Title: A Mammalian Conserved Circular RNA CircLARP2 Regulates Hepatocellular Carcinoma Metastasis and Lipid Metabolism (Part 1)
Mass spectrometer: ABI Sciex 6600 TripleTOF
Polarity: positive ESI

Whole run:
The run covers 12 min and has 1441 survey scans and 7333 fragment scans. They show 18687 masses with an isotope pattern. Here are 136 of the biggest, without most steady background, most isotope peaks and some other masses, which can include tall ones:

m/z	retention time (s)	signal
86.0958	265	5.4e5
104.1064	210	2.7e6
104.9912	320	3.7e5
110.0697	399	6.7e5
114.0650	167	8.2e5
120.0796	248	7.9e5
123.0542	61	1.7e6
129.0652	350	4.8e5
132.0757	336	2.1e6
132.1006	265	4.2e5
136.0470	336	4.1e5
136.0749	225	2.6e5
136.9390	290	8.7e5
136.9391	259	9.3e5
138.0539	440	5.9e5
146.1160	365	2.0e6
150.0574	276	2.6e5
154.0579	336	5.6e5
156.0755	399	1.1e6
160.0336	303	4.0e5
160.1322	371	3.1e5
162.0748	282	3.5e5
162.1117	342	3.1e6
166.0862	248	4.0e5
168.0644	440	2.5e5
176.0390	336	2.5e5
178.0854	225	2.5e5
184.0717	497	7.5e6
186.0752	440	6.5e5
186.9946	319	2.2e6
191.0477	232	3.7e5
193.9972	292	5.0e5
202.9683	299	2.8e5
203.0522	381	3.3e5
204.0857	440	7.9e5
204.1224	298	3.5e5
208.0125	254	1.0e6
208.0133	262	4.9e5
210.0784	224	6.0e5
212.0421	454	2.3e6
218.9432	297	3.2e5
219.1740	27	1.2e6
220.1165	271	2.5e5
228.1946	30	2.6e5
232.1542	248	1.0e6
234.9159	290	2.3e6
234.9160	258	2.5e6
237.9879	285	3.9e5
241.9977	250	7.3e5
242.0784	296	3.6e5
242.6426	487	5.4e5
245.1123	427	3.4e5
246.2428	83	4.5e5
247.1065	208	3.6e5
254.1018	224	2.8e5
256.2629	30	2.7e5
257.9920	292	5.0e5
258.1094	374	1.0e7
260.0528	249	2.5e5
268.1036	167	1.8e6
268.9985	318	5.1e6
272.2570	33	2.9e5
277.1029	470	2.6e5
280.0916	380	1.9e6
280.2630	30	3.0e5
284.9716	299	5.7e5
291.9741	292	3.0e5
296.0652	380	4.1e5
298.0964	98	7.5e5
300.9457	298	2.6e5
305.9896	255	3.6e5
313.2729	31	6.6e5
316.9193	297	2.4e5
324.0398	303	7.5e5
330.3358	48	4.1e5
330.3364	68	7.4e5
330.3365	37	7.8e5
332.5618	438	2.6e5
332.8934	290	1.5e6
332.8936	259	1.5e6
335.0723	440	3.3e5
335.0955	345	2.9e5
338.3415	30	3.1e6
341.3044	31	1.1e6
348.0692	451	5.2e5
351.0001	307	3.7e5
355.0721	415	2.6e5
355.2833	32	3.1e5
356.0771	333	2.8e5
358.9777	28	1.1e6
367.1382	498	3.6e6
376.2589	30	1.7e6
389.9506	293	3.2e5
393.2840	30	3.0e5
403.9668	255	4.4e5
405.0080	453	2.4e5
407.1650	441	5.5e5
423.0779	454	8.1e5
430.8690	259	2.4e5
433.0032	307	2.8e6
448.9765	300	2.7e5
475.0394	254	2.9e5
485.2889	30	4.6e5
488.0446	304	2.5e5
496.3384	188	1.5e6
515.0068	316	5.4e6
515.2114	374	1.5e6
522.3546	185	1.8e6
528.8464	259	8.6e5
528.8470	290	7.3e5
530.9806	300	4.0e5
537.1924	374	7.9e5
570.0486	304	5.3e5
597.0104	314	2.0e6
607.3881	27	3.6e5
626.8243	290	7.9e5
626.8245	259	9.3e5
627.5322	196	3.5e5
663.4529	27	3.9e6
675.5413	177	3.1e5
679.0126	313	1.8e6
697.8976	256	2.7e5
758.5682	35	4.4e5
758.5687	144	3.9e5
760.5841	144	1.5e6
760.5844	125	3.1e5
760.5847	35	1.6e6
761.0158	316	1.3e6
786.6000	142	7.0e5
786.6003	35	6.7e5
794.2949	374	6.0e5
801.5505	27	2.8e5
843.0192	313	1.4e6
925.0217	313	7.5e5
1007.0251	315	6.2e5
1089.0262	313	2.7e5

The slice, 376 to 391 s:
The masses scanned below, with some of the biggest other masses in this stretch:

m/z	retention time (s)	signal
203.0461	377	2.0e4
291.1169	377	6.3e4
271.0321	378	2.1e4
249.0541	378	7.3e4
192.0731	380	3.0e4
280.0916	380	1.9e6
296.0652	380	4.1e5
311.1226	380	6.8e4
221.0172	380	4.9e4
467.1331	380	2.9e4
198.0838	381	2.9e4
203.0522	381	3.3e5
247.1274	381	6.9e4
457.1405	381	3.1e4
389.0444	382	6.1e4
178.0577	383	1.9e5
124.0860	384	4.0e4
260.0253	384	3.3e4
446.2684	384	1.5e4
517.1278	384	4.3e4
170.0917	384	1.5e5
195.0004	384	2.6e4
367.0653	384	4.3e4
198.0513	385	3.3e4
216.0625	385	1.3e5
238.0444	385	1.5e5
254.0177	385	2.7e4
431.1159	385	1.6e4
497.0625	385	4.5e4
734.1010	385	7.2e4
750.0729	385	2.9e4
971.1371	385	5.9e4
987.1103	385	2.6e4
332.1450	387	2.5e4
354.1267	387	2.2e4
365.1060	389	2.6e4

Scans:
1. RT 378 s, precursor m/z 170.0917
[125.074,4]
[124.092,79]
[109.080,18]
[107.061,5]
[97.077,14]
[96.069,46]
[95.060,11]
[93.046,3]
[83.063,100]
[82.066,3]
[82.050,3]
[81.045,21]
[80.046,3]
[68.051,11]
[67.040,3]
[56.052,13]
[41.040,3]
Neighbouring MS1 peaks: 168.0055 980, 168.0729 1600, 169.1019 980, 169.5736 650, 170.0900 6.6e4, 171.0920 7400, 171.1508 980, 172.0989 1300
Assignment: Composition C7H12N3O2+; not identified further. This scan alone may not settle the call. Much of the strong signal is not assigned to this ion.

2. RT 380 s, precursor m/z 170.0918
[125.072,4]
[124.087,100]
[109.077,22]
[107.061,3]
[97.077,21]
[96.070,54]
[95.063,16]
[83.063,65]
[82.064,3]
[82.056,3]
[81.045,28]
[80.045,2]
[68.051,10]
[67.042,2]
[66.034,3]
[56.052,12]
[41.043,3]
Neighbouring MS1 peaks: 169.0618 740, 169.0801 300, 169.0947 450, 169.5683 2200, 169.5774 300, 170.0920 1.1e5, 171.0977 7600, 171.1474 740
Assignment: Likely 1-Methyl-L-histidine, Cn1cnc(CC(N)C(=O)O)c1 (C7H11N3O2, [M+H]+). Estimated probability 0.88.
Peaks: m/z 81.045 C4H5N2+ (piece *c1cn(C)cn1) | m/z 97.077 C5H9N2+ (piece *Cc1cn(C)cn1) | m/z 109.077 C6H9N2+ loss of CH3NO2 | m/z 124.087 C6H10N3+ loss of CH2O2
Possible structures for C7H11N3O2 [M+H]+ (probability): 1-Methyl-L-histidine, Cn1cnc(CC(N)C(=O)O)c1: 0.88 | none of these: 0.12

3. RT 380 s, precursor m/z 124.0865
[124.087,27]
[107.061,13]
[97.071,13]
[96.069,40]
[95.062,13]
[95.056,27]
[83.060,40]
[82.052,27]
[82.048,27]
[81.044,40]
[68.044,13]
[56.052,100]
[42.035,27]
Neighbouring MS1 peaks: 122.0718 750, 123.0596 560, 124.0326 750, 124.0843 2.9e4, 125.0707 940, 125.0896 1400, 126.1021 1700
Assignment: Comes out with scan 2, which has this ion among its fragments, so it may be a piece broken off in the ion source. Going by this scan only: Composition C6H10N3+; not identified further. May be an in-source fragment. Estimated probability 1.00.
Peaks: m/z 42.035 C2H4N+ loss of C4H6N2 | m/z 81.044 C4H5N2+ loss of C2H5N | m/z 83.060 C4H7N2+ loss of C2H3N | m/z 95.062 C5H7N2+ loss of CH3N | m/z 107.061 C6H7N2+ loss of NH3 | m/z 124.087 precursor

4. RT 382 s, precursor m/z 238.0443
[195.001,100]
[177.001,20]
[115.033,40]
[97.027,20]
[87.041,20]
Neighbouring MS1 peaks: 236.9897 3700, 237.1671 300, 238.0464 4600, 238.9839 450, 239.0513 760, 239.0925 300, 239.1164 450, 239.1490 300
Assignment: [M+Na]+ of C5H14NO6P; a weak lead is glycerol-3-phosphoethanolamine, NCCOP(=O)(O)OCC(O)CO or something close to it. Estimated probability 0.56.
Peaks: m/z 97.027 C3H6NaO2+ | m/z 195.001 C3H9NaO6P+ loss of C2H5N
Possible structures for C5H14NO6P [M+Na]+ (probability): glycerol-3-phosphoethanolamine, NCCOP(=O)(O)OCC(O)CO: 0.38 | none of these: 0.62

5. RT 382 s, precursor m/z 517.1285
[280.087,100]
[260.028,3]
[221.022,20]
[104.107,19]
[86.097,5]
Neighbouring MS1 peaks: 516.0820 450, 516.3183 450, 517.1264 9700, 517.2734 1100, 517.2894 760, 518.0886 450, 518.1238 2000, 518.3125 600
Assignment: Fragments with one fitting formula: 104.107 C5H14NO+. Formula candidates: C20H25N2O14+, score 0.09. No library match.

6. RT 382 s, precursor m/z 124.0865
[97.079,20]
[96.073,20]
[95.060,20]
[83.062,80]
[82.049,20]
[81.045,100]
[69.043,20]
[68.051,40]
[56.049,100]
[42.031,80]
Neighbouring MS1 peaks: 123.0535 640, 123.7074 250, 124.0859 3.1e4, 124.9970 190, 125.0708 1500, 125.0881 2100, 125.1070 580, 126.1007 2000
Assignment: Elutes with scan 2, whose fragments include this mass, so it may be a piece formed before the scan. Without that clue: Composition C6H10N3+; not identified further. May be an in-source fragment. Estimated probability 1.00.
Peaks: m/z 56.049 C3H6N+ loss of C3H4N2 | m/z 81.045 C4H5N2+ loss of C2H5N | m/z 83.062 C4H7N2+ loss of C2H3N | m/z 95.060 C5H7N2+ loss of CH3N

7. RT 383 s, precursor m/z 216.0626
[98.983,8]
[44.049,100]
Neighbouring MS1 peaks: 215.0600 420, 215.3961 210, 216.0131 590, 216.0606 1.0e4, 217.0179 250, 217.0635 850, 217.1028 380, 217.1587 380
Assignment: Comes out with scan 4, and together they fit one molecule, C5H14NO6P, as [M+Na]+ there and [M+H]+ here. Likely glycerol-3-phosphoethanolamine, NCCOP(=O)(O)OCC(O)CO (C5H14NO6P, [M+H]+). Estimated probability 0.77.
Peaks: m/z 44.049 C2H6N+ | m/z 98.983 H4O4P+
Possible structures for C5H14NO6P [M+H]+ (probability): glycerol-3-phosphoethanolamine, NCCOP(=O)(O)OCC(O)CO: 0.77 | none of these: 0.23

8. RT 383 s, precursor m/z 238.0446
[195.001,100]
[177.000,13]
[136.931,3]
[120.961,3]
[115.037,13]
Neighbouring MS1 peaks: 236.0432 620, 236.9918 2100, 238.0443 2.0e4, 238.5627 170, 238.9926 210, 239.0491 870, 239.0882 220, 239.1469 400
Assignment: Elutes with scan 7, and together they fit one molecule, C5H14NO6P, as [M+H]+ there and [M+Na]+ here. Tentatively glycerol-3-phosphoethanolamine, NCCOP(=O)(O)OCC(O)CO (C5H14NO6P, [M+Na]+). Estimated probability 0.59.
Peaks: m/z 115.037 C3H8NaO3+ | m/z 195.001 C3H9NaO6P+ loss of C2H5N
Possible structures for C5H14NO6P [M+Na]+ (probability): glycerol-3-phosphoethanolamine, NCCOP(=O)(O)OCC(O)CO: 0.59 | none of these: 0.41

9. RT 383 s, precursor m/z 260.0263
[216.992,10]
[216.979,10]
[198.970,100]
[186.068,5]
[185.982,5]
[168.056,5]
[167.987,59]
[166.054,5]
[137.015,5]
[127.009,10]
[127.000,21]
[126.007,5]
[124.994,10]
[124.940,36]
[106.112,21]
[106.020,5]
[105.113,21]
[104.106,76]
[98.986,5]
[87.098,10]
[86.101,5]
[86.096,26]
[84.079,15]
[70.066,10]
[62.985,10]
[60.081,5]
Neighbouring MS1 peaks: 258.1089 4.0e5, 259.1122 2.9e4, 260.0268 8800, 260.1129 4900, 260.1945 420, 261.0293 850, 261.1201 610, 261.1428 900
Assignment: Elutes with scan 7, and the two masses fit one molecule, C5H14NO6P, as [M+H]+ there and [M+2Na-H]+ here. From this scan alone: Likely inorganic or metal-containing ion. Estimated probability 0.80.

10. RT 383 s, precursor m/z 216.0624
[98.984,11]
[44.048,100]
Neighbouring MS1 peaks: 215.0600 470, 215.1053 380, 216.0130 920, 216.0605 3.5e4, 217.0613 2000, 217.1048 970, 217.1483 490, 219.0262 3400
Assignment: Comes out with scan 4, and the two masses fit one molecule, C5H14NO6P, as [M+Na]+ there and [M+H]+ here. Likely glycerol-3-phosphoethanolamine, NCCOP(=O)(O)OCC(O)CO (C5H14NO6P, [M+H]+). Estimated probability 0.77.
Peaks: m/z 44.048 C2H6N+ | m/z 98.984 H4O4P+
Possible structures for C5H14NO6P [M+H]+ (probability): glycerol-3-phosphoethanolamine, NCCOP(=O)(O)OCC(O)CO: 0.77 | none of these: 0.23

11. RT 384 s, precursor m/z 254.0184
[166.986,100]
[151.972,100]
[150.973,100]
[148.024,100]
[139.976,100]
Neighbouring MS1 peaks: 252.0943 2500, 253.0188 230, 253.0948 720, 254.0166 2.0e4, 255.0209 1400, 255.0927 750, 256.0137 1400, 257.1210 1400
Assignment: Appears at about the same time as scan 7, and the two masses fit one molecule, C5H14NO6P, as [M+H]+ there and [M+K]+ here. That would make the ion C5H14KNO6P+.

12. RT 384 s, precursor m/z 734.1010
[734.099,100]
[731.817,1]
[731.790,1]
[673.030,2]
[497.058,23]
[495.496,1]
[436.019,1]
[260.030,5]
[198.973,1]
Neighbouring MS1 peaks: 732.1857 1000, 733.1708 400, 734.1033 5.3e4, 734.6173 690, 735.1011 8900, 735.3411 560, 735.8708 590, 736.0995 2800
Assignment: Formula candidates: C34H24NO18+, score 0.16. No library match.

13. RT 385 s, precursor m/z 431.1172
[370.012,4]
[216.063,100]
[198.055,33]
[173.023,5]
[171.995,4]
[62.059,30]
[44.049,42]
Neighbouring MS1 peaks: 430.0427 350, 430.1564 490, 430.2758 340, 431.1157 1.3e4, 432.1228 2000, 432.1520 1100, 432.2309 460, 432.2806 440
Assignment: Appears at about the same time as scan 7, and the two masses fit one molecule, C5H14NO6P, as [M+H]+ there and [2M+H]+ here. That would make the ion C10H29N2O12P2+.
Peaks: m/z 44.049 C2H6N+ | m/z 62.059 C2H8NO+ | m/z 216.063 C5H15NO6P+

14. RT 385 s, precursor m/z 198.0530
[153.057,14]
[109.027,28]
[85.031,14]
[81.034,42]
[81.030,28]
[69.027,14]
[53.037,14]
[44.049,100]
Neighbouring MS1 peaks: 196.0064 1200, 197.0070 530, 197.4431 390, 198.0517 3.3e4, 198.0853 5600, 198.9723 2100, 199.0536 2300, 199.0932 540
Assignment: Tentatively glycerol-3-phosphoethanolamine, NCCOP(=O)(O)OCC(O)CO (C5H14NO6P, [M+H-H2O]+). This ion alone may not settle the call. Estimated probability 0.68.
Peaks: m/z 44.049 C2H6N+ | m/z 53.037 C4H5+ | m/z 81.034 C5H5O+

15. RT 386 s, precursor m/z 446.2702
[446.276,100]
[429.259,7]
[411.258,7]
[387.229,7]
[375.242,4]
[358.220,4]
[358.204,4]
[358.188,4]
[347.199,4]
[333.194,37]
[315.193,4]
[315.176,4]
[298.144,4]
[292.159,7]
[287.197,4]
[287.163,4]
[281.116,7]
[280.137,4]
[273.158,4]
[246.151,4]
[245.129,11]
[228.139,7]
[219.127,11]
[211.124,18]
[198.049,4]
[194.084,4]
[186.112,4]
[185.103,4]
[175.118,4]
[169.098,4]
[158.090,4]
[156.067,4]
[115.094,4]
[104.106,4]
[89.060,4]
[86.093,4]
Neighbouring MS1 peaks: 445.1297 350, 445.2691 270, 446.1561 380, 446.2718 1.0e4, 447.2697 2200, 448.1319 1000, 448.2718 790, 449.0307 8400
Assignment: Fragments with one fitting formula: 104.106 C5H14NO+, 89.060 C4H9O2+. No confident formula. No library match.

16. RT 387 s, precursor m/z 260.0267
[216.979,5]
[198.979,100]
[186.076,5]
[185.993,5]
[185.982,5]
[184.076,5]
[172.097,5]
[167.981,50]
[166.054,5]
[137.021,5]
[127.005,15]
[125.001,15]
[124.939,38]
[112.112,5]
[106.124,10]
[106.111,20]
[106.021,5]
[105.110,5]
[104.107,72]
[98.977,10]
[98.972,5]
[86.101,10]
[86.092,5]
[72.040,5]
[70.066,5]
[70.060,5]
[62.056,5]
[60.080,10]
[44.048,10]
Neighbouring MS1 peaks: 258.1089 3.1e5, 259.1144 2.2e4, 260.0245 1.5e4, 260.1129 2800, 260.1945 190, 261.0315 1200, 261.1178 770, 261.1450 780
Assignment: Elutes with scan 7, and the two masses fit one molecule, C5H14NO6P, as [M+H]+ there and [M+2Na-H]+ here. Without that clue: Fragments with one fitting formula: 44.048 C2H6N+. No confident formula. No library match.

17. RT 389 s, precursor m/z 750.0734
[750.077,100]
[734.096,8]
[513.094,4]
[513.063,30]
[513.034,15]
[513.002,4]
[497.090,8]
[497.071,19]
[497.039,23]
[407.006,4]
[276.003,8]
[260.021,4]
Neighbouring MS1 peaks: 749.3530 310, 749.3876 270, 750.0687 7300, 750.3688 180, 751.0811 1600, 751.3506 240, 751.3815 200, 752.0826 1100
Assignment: Formula candidates: C23H29NO25P+, score 0.12. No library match.

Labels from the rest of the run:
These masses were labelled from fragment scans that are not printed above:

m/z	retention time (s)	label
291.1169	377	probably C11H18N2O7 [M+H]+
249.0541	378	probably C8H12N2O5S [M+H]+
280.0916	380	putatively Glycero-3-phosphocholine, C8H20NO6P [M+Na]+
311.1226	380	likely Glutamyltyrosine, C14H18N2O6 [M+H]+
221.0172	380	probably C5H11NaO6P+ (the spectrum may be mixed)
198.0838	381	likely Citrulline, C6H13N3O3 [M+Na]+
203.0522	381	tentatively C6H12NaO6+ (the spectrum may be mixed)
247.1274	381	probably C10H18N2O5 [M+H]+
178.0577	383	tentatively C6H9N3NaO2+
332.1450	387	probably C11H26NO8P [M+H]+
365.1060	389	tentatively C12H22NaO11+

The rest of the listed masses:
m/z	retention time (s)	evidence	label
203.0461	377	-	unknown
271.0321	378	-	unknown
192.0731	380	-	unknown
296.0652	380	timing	probably [M+K]+ of the molecule that gives 280.0916 (putatively Glycero-3-phosphocholine)
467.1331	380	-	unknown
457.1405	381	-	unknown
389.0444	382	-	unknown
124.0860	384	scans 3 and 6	C6H10N3+
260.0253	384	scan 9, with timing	probably [M+2Na-H]+ of the molecule that gives 216.0625 (likely glycerol-3-phosphoethanolamine)
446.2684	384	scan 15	unknown
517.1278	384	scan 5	unknown
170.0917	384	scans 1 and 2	likely 1-Methyl-L-histidine, C7H11N3O2 [M+H]+
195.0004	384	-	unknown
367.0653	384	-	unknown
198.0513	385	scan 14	tentatively glycerol-3-phosphoethanolamine, C5H14NO6P [M+H-H2O]+
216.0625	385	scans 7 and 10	likely glycerol-3-phosphoethanolamine, C5H14NO6P [M+H]+
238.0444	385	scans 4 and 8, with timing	probably [M+Na]+ of the molecule that gives 216.0625 (likely glycerol-3-phosphoethanolamine)
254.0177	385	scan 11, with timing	probably [M+K]+ of the molecule that gives 216.0625 (likely glycerol-3-phosphoethanolamine)
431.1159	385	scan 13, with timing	probably [2M+H]+ of the molecule that gives 216.0625 (likely glycerol-3-phosphoethanolamine)
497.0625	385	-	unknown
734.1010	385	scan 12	unknown
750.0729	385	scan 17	unknown
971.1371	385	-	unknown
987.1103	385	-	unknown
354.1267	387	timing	probably [M+Na]+ of the molecule that gives 332.1450 (C11H26NO8P)

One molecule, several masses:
- At 380 s, 2 masses probably come from one molecule, putatively Glycero-3-phosphocholine (C8H20NO6P): 280.0916 [M+Na]+ and 296.0652 [M+K]+.
- At 385 s, 5 masses probably come from one molecule, likely glycerol-3-phosphoethanolamine (C5H14NO6P): 216.0625 [M+H]+, 238.0444 [M+Na]+, 254.0177 [M+K]+, 260.0253 [M+2Na-H]+ and 431.1159 [2M+H]+.
- At 387 s, 2 masses probably come from one molecule, C11H26NO8P: 332.1450 [M+H]+ and 354.1267 [M+Na]+.